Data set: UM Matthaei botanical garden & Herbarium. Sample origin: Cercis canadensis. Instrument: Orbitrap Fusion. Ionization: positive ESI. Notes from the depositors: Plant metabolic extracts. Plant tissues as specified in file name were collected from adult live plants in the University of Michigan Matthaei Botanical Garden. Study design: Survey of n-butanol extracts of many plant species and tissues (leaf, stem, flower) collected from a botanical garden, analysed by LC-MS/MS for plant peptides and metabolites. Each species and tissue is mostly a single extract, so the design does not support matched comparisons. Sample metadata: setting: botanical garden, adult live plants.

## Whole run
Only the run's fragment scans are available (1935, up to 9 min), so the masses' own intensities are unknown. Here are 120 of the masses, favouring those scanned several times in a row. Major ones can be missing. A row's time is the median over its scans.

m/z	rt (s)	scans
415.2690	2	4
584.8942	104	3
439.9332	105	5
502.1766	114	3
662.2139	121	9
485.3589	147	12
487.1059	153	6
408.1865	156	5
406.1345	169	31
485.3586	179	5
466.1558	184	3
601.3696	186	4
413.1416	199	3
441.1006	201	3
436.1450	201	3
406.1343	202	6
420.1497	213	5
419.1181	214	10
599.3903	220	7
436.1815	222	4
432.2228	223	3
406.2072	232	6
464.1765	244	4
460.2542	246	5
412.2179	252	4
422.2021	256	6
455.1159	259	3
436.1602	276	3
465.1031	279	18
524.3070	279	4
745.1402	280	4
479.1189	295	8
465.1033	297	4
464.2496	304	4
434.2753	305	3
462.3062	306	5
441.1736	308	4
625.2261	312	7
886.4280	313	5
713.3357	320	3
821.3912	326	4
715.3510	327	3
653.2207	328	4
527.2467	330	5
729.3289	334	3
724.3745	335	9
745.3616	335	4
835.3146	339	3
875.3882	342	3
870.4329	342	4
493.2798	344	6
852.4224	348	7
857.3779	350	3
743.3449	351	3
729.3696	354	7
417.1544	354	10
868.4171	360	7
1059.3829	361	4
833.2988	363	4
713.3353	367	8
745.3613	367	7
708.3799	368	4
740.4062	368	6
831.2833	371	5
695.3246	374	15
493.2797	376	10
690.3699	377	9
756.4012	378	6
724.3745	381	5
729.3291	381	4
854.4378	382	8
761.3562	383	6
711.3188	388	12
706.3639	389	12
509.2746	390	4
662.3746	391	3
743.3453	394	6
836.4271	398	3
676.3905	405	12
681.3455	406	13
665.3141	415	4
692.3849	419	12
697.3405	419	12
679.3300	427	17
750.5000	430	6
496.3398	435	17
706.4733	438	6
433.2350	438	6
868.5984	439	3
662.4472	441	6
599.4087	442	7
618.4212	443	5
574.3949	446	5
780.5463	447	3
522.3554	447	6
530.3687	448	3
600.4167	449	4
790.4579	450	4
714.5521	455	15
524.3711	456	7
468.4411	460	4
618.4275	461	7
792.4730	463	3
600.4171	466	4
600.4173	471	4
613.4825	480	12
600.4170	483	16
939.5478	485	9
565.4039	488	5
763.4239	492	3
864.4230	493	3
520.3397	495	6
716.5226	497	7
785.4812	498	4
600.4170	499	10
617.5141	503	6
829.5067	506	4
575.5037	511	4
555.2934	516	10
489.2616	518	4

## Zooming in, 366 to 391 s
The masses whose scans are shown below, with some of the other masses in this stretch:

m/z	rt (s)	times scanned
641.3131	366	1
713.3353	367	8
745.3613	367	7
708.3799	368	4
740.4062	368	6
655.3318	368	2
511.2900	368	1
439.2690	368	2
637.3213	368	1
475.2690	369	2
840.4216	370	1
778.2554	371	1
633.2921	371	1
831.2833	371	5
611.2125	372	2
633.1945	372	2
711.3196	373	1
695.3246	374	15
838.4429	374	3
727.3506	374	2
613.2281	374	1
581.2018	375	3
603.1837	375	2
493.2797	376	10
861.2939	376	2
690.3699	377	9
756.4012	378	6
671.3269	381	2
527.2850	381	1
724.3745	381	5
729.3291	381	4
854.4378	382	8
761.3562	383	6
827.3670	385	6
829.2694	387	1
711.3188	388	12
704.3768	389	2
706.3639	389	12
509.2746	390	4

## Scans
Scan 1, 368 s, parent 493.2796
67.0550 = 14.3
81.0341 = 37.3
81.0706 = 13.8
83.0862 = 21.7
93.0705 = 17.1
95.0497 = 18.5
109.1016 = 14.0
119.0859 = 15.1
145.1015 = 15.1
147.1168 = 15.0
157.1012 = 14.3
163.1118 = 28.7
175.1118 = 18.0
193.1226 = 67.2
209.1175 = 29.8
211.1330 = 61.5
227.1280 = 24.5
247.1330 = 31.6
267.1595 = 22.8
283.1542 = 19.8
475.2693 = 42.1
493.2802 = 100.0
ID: Ion formula probably C27H41O8+.
Assigned peaks:
493.2802 = precursor
283.1542 = C15H23O5+
267.1595 = C15H23O4+
247.1330 = C15H19O3+
227.1280 = C12H19O4+
211.1330 = C12H19O3+
209.1175 = C12H17O3+
193.1226 = C12H17O2+
175.1118 = C12H15O+
163.1118 = C11H15O+
157.1012 = C12H13+
147.1168 = C11H15+
145.1015 = C11H13+
119.0859 = C9H11+
109.1016 = C8H13+
95.0497 = C6H7O+
93.0705 = C7H9+
83.0862 = C6H11+
81.0706 = C6H9+
81.0341 = C5H5O+
67.0550 = C5H7+

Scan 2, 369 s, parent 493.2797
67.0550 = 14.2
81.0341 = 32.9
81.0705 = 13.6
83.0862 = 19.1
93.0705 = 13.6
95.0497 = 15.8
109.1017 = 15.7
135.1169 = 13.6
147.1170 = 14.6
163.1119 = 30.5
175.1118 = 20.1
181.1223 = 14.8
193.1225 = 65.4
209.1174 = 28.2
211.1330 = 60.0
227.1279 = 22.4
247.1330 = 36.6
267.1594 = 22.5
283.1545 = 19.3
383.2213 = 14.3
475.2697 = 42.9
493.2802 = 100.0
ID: Ion formula probably C27H41O8+.
Assigned peaks:
493.2802 = precursor
475.2697 = C27H39O7+
283.1545 = C15H23O5+
267.1594 = C15H23O4+
247.1330 = C15H19O3+
227.1279 = C12H19O4+
211.1330 = C12H19O3+
209.1174 = C12H17O3+
193.1225 = C12H17O2+
181.1223 = C11H17O2+
175.1118 = C12H15O+
163.1119 = C11H15O+
147.1170 = C11H15+
135.1169 = C10H15+
109.1017 = C8H13+
95.0497 = C6H7O+
93.0705 = C7H9+
83.0862 = C6H11+
81.0705 = C6H9+
81.0341 = C5H5O+
67.0550 = C5H7+

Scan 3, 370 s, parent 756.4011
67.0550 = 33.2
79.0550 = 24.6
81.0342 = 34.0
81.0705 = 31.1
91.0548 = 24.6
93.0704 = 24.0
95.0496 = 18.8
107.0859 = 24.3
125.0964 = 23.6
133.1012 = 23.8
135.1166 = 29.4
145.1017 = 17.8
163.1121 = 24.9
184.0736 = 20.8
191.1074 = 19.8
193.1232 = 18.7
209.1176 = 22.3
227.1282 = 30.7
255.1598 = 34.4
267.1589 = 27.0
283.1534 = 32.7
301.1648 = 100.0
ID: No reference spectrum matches. Formula candidates: C47H54N3O6+ 0.10. Low-mass fragments fit 163.1121 C11H15O+, 145.1017 C11H13+, 133.1012 C10H13+, 125.0964 C8H13O+, 107.0859 C8H11+, 95.0496 C6H7O+, 93.0704 C7H9+, 91.0548 C7H7+, 81.0705 C6H9+, 81.0342 C5H5O+, 79.0550 C6H7+. Commonly read as 91.0548 (benzyl or tropylium), though other structures fit.

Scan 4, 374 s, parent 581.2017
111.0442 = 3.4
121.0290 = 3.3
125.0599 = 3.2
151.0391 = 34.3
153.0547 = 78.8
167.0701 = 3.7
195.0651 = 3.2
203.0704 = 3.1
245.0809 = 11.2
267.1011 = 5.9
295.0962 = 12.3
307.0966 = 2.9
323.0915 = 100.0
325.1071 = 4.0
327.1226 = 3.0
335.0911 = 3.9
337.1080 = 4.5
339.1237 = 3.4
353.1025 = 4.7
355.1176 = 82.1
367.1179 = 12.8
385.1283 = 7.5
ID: Ion formula probably C31H33O11+.

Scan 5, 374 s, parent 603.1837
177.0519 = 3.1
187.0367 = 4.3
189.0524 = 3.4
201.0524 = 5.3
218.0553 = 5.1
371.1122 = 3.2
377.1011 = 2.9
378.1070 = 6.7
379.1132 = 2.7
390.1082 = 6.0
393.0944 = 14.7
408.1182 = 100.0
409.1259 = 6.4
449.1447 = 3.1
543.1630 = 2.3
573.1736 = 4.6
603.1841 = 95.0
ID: Ion C31H32NaO11+, likely [M+Na]+ of C31H32O11; structure open. Likely class: 2-arylbenzofuran flavonoids.
Assigned peaks:
603.1841 = precursor
573.1736 = C30H30NaO10+
408.1182 = C21H21NaO7+•
201.0524 = C10H10NaO3+
187.0367 = C9H8NaO3+
Chance of each structure for C31H32O11 [M+Na]+:
0.16 COc1cc(C(=O)C(CO)Oc2c(OC)cc(C3Oc4c(OC)cc(C=CC=O)cc4C3CO)cc2OC)ccc1O (in silico)
0.84 not listed

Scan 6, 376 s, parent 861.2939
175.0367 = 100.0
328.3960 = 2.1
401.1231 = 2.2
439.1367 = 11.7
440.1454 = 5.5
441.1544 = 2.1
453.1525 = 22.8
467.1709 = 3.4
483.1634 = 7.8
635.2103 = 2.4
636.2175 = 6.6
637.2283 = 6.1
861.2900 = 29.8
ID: Ion formula probably C43H50NaO17+.
Assigned peaks:
861.2900 = precursor
637.2283 = C32H38NaO12+
483.1634 = C24H28NaO9+
453.1525 = C23H26NaO8+
439.1367 = C22H24NaO8+
175.0367 = C8H8NaO3+

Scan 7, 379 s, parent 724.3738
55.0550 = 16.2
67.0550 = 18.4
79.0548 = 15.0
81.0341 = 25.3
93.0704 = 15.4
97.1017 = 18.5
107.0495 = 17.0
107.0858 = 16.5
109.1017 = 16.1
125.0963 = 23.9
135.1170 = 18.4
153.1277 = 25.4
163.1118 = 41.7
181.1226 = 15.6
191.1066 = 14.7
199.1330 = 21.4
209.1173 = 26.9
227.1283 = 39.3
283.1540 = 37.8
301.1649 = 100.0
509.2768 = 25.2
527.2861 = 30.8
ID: Ion C33H58NO16+, likely [M+NH4]+ of C33H54O16; structure open.
Assigned peaks:
527.2861 = C27H43O10+
301.1649 = C15H25O6+
227.1283 = C12H19O4+
209.1173 = C12H17O3+
199.1330 = C11H19O3+
191.1066 = C12H15O2+
181.1226 = C11H17O2+
163.1118 = C11H15O+
153.1277 = C10H17O+
135.1170 = C10H15+
125.0963 = C8H13O+
109.1017 = C8H13+
107.0858 = C8H11+
107.0495 = C7H7O+
97.1017 = C7H13+
93.0704 = C7H9+
81.0341 = C5H5O+
79.0548 = C6H7+
67.0550 = C5H7+
55.0550 = C4H7+

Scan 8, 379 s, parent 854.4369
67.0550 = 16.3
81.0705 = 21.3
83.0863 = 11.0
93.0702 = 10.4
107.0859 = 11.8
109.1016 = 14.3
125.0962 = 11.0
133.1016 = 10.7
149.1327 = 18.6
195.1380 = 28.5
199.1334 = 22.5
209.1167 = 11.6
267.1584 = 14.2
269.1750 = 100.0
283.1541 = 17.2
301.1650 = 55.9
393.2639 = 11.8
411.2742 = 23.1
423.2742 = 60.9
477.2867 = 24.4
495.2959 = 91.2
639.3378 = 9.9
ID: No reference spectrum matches. No confident formula. Low-mass fragments fit 149.1327 C11H17+, 133.1016 C10H13+, 125.0962 C8H13O+, 109.1016 C8H13+, 107.0859 C8H11+, 93.0702 C7H9+, 83.0863 C6H11+, 81.0705 C6H9+.

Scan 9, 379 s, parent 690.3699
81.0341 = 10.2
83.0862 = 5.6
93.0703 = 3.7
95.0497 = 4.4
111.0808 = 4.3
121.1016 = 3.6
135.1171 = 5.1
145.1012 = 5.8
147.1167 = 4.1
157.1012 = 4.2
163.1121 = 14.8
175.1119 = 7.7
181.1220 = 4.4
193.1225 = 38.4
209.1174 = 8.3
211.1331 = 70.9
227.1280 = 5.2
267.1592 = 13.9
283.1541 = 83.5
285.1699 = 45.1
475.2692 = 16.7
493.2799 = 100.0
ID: Ion C33H56NO14+, likely [M+NH4]+ of C33H52O14; structure open.
Assigned peaks:
493.2799 = C27H41O8+
285.1699 = C15H25O5+
283.1541 = C15H23O5+
267.1592 = C15H23O4+
227.1280 = C12H19O4+
211.1331 = C12H19O3+
209.1174 = C12H17O3+
193.1225 = C12H17O2+
175.1119 = C12H15O+
163.1121 = C11H15O+
157.1012 = C12H13+
147.1167 = C11H15+
145.1012 = C11H13+
135.1171 = C10H15+
111.0808 = C7H11O+
95.0497 = C6H7O+
83.0862 = C6H11+
81.0341 = C5H5O+

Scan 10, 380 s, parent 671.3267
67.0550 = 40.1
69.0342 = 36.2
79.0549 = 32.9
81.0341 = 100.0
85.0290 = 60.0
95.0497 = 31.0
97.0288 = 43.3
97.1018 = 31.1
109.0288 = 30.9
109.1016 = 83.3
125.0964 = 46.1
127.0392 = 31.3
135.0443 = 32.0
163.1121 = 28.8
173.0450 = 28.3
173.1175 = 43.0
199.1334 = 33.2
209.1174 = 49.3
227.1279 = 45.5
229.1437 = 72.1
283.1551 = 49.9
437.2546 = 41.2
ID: Ion formula probably C33H51O14+.
Assigned peaks:
437.2546 = C24H37O7+
283.1551 = C15H23O5+
229.1437 = C12H21O4+
227.1279 = C12H19O4+
209.1174 = C12H17O3+
199.1334 = C11H19O3+
173.1175 = C9H17O3+
173.0450 = C7H9O5+
163.1121 = C11H15O+
135.0443 = C8H7O2+
127.0392 = C6H7O3+
125.0964 = C8H13O+
109.1016 = C8H13+
109.0288 = C6H5O2+
97.1018 = C7H13+
97.0288 = C5H5O2+
95.0497 = C6H7O+
85.0290 = C4H5O2+
81.0341 = C5H5O+
79.0549 = C6H7+
69.0342 = C4H5O+
67.0550 = C5H7+

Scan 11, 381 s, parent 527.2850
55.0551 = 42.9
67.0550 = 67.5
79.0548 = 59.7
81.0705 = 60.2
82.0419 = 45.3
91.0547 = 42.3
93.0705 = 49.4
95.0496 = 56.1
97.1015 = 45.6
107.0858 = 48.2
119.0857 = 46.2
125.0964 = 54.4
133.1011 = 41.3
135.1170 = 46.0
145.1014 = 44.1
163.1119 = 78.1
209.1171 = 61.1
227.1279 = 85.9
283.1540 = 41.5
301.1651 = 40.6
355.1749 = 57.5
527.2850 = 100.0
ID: Ion formula probably C27H43O10+.
Assigned peaks:
527.2850 = precursor
301.1651 = C15H25O6+
227.1279 = C12H19O4+
209.1171 = C12H17O3+
163.1119 = C11H15O+
145.1014 = C11H13+
135.1170 = C10H15+
133.1011 = C10H13+
125.0964 = C8H13O+
119.0857 = C9H11+
107.0858 = C8H11+
97.1015 = C7H13+
95.0496 = C6H7O+
93.0705 = C7H9+
91.0547 = C7H7+
81.0705 = C6H9+
79.0548 = C6H7+
67.0550 = C5H7+
55.0551 = C4H7+
Chance of each structure for C27H42O10 [M+H]+:
0.12 CC12CC(=O)C3C(CCC4CC(OC5OC(C(=O)O)C(O)C(O)C5O)CCC43C)C1CCC2C(O)CO
0.88 not listed

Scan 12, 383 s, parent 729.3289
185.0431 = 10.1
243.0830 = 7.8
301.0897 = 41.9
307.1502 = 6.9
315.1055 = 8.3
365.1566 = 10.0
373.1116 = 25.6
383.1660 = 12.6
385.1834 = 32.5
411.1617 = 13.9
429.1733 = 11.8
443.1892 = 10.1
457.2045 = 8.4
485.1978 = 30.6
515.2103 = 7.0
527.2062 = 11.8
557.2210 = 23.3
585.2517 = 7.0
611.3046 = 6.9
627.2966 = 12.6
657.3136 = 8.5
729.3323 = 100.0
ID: Comes out with scan 7, and together they fit one molecule, C33H54O16, as [M+NH4]+ there and [M+Na]+ here. That would make the ion C33H54NaO16+.

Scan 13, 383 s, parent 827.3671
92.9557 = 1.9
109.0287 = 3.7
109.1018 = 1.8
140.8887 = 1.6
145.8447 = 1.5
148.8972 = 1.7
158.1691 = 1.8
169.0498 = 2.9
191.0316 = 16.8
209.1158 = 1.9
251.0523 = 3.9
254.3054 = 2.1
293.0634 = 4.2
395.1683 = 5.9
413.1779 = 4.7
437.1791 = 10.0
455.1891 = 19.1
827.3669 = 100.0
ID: Ion C38H60NaO18+, likely [M+Na]+ of C38H60O18; structure open.
Assigned peaks:
827.3669 = precursor
455.1891 = C20H32NaO10+
437.1791 = C20H30NaO9+
395.1683 = C18H28NaO8+
293.0634 = C12H14NaO7+
209.1158 = C10H18NaO3+
191.0316 = C8H8NaO4+
169.0498 = C8H9O4+
109.1018 = C8H13+
109.0287 = C6H5O2+

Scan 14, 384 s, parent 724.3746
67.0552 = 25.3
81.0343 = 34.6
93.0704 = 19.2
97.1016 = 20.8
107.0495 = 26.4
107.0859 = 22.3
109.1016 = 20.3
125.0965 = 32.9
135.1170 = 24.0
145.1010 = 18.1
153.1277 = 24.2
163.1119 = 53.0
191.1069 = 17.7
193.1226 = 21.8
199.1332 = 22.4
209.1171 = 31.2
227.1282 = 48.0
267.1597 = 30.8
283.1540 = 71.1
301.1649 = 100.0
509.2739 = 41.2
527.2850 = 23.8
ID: Ion C33H58NO16+, likely [M+NH4]+ of C33H54O16; structure open.
Assigned peaks:
301.1649 = C15H25O6+
267.1597 = C15H23O4+
227.1282 = C12H19O4+
209.1171 = C12H17O3+
199.1332 = C11H19O3+
193.1226 = C12H17O2+
191.1069 = C12H15O2+
163.1119 = C11H15O+
153.1277 = C10H17O+
145.1010 = C11H13+
135.1170 = C10H15+
125.0965 = C8H13O+
109.1016 = C8H13+
107.0859 = C8H11+
107.0495 = C7H7O+
97.1016 = C7H13+
93.0704 = C7H9+
81.0343 = C5H5O+
67.0552 = C5H7+

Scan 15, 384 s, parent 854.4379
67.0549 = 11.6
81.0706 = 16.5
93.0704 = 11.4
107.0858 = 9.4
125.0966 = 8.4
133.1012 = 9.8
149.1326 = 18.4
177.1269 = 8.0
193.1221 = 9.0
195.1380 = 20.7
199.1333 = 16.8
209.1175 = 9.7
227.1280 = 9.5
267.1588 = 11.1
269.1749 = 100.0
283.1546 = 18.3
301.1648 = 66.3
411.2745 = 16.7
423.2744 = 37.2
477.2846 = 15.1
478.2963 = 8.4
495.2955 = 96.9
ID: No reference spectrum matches. No confident formula. Low-mass fragments fit 149.1326 C11H17+, 133.1012 C10H13+, 125.0966 C8H13O+, 107.0858 C8H11+, 93.0704 C7H9+, 81.0706 C6H9+, 67.0549 C5H7+.

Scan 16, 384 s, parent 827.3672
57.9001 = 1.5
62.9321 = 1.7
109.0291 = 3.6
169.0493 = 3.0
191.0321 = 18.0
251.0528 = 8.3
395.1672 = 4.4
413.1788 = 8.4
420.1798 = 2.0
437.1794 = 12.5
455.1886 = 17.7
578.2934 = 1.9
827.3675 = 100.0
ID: Ion C38H60NaO18+, likely [M+Na]+ of C38H60O18; structure open.
Assigned peaks:
827.3675 = precursor
437.1794 = C20H30NaO9+
420.1798 = C22H28O8+•
413.1788 = C18H30NaO9+
251.0528 = C10H12NaO6+
191.0321 = C8H8NaO4+
169.0493 = C8H9O4+
109.0291 = C6H5O2+

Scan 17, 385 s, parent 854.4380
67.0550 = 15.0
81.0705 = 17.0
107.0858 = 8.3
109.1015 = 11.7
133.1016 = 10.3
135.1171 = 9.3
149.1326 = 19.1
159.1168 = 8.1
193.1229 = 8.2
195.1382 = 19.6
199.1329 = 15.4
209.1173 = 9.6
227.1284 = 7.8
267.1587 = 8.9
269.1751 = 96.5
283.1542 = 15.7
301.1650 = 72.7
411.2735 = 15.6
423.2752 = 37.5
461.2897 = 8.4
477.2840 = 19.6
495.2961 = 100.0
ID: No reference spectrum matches. No confident formula. Low-mass fragments fit 149.1326 C11H17+, 135.1171 C10H15+, 133.1016 C10H13+, 109.1015 C8H13+, 107.0858 C8H11+, 81.0705 C6H9+.

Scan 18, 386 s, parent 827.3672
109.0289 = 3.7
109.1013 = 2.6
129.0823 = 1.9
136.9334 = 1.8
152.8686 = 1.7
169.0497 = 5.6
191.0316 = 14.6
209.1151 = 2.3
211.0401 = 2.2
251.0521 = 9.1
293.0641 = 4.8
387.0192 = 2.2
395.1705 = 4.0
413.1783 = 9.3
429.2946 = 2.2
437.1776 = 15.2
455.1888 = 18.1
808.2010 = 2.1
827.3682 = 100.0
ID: Ion C38H60NaO18+, likely [M+Na]+ of C38H60O18; structure open.
Assigned peaks:
827.3682 = precursor
437.1776 = C29H25O4+
395.1705 = C20H27O8+
387.0192 = C12H12NaO13+
293.0641 = C12H14NaO7+
211.0401 = C13H7O3+
209.1151 = C10H18NaO3+
191.0316 = C8H8NaO4+
169.0497 = C8H9O4+
109.1013 = C8H13+
109.0289 = C6H5O2+

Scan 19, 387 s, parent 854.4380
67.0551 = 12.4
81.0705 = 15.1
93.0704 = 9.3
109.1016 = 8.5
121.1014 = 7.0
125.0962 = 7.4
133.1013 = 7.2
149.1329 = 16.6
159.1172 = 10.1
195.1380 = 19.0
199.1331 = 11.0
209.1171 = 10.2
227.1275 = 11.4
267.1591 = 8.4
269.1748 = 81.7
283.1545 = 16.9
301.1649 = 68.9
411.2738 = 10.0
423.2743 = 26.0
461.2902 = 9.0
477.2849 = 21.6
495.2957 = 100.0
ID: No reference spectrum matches. No confident formula. Low-mass fragments fit 159.1172 C12H15+, 149.1329 C11H17+, 133.1013 C10H13+, 125.0962 C8H13O+, 121.1014 C9H13+, 109.1016 C8H13+, 93.0704 C7H9+, 81.0705 C6H9+.

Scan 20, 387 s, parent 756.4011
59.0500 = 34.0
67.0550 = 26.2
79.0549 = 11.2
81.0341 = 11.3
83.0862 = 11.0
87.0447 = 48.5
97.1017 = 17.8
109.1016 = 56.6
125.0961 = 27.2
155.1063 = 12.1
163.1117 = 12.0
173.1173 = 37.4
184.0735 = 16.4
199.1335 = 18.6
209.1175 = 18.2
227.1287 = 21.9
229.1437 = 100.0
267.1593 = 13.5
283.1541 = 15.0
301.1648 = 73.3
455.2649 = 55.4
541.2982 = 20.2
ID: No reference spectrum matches. No confident formula. Low-mass fragments fit 173.1173 C9H17O3+, 125.0961 C8H13O+, 109.1016 C8H13+, 97.1017 C7H13+, 87.0447 C4H7O2+, 83.0862 C6H11+, 81.0341 C5H5O+, 79.0549 C6H7+.

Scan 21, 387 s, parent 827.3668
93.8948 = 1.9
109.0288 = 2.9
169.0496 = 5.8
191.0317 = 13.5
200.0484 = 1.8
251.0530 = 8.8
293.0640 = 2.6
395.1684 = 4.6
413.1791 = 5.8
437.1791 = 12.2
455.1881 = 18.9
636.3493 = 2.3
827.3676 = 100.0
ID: Ion C38H60NaO18+, likely [M+Na]+ of C38H60O18; structure open.
Assigned peaks:
827.3676 = precursor
636.3493 = C32H53NaO11+•
437.1791 = C20H30NaO9+
413.1791 = C18H30NaO9+
395.1684 = C18H28NaO8+
293.0640 = C12H14NaO7+
251.0530 = C10H12NaO6+
191.0317 = C8H8NaO4+
169.0496 = C8H9O4+
109.0288 = C6H5O2+

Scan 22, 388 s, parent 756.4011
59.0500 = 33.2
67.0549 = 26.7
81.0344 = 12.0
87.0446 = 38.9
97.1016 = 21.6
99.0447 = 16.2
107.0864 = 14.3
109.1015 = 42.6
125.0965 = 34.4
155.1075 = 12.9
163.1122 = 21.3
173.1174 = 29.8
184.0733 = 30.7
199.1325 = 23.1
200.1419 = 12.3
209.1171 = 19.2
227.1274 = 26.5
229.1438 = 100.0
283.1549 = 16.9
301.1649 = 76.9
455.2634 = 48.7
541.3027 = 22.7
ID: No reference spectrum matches. Formula candidates: C47H54N3O6+ 0.10. Low-mass fragments fit 173.1174 C9H17O3+, 163.1122 C11H15O+, 155.1075 C9H15O2+, 125.0965 C8H13O+, 109.1015 C8H13+, 107.0864 C8H11+, 99.0447 C5H7O2+, 97.1016 C7H13+, 87.0446 C4H7O2+, 67.0549 C5H7+.

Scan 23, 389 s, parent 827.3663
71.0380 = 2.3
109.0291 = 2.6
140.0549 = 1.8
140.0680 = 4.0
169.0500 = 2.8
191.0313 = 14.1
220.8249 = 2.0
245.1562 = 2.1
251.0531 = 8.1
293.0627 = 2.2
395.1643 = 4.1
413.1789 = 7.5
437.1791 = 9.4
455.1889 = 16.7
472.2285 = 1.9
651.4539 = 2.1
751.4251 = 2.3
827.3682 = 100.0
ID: Ion C38H60NaO18+, likely [M+Na]+ of C38H60O18; structure open.
Assigned peaks:
827.3682 = precursor
437.1791 = C20H30NaO9+
413.1789 = C18H30NaO9+
251.0531 = C10H12NaO6+
191.0313 = C8H8NaO4+
169.0500 = C8H9O4+
109.0291 = C6H5O2+

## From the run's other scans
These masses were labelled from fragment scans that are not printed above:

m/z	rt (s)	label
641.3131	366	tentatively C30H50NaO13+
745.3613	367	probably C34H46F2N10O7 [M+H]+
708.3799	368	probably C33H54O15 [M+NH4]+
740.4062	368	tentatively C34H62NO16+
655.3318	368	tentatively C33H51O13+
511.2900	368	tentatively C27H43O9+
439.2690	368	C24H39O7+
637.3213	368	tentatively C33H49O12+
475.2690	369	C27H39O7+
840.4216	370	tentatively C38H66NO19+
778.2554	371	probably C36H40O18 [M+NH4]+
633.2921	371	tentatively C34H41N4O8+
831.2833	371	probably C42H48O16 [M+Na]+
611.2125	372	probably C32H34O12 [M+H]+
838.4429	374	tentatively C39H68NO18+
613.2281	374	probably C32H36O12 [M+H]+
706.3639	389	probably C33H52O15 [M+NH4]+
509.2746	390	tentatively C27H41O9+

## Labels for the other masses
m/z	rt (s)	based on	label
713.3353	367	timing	probably [M+Na]+ of the molecule that gives 708.3799 (C33H54O15)
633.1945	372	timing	probably [M+Na]+ of the molecule that gives 611.2125 (C32H34O12)
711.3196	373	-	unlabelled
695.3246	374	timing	probably [M+Na]+ of the molecule that gives 690.3699 (C33H52O14)
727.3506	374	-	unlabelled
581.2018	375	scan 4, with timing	probably [M+H]+ of the molecule that gives 603.1837 (C31H32O11)
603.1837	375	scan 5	probably C31H32O11 [M+Na]+
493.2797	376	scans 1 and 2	tentatively C27H41O8+
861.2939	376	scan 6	tentatively C43H50NaO17+
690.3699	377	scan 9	probably C33H52O14 [M+NH4]+
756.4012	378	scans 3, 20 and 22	unlabelled
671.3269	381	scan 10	tentatively C33H51O14+
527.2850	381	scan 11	tentatively C27H43O10+
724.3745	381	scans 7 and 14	probably C33H54O16 [M+NH4]+
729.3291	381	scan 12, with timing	probably [M+Na]+ of the molecule that gives 724.3745 (C33H54O16)
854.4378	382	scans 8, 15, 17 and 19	unlabelled
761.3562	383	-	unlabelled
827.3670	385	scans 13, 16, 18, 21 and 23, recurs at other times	probably C38H60O18 [M+Na]+ (perhaps background, or a peak's tail)
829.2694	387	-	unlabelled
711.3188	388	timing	probably [M+Na]+ of the molecule that gives 706.3639 (C33H52O15)
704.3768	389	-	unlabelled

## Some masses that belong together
- At 368 s, 2 masses probably come from one molecule, C33H54O15: 708.3799 [M+NH4]+ and 713.3353 [M+Na]+.
- At 372 s, 2 masses probably come from one molecule, C32H34O12: 611.2125 [M+H]+ and 633.1945 [M+Na]+.
- At 375 s, 2 masses probably come from one molecule, C31H32O11: 603.1837 [M+Na]+ and 581.2018 [M+H]+.
- At 377 s, 2 masses probably come from one molecule, C33H52O14: 690.3699 [M+NH4]+ and 695.3246 [M+Na]+.
- At 381 s, 2 masses probably come from one molecule, C33H54O16: 724.3745 [M+NH4]+ and 729.3291 [M+Na]+.
- At 389 s, 2 masses probably come from one molecule, C33H52O15: 706.3639 [M+NH4]+ and 711.3188 [M+Na]+.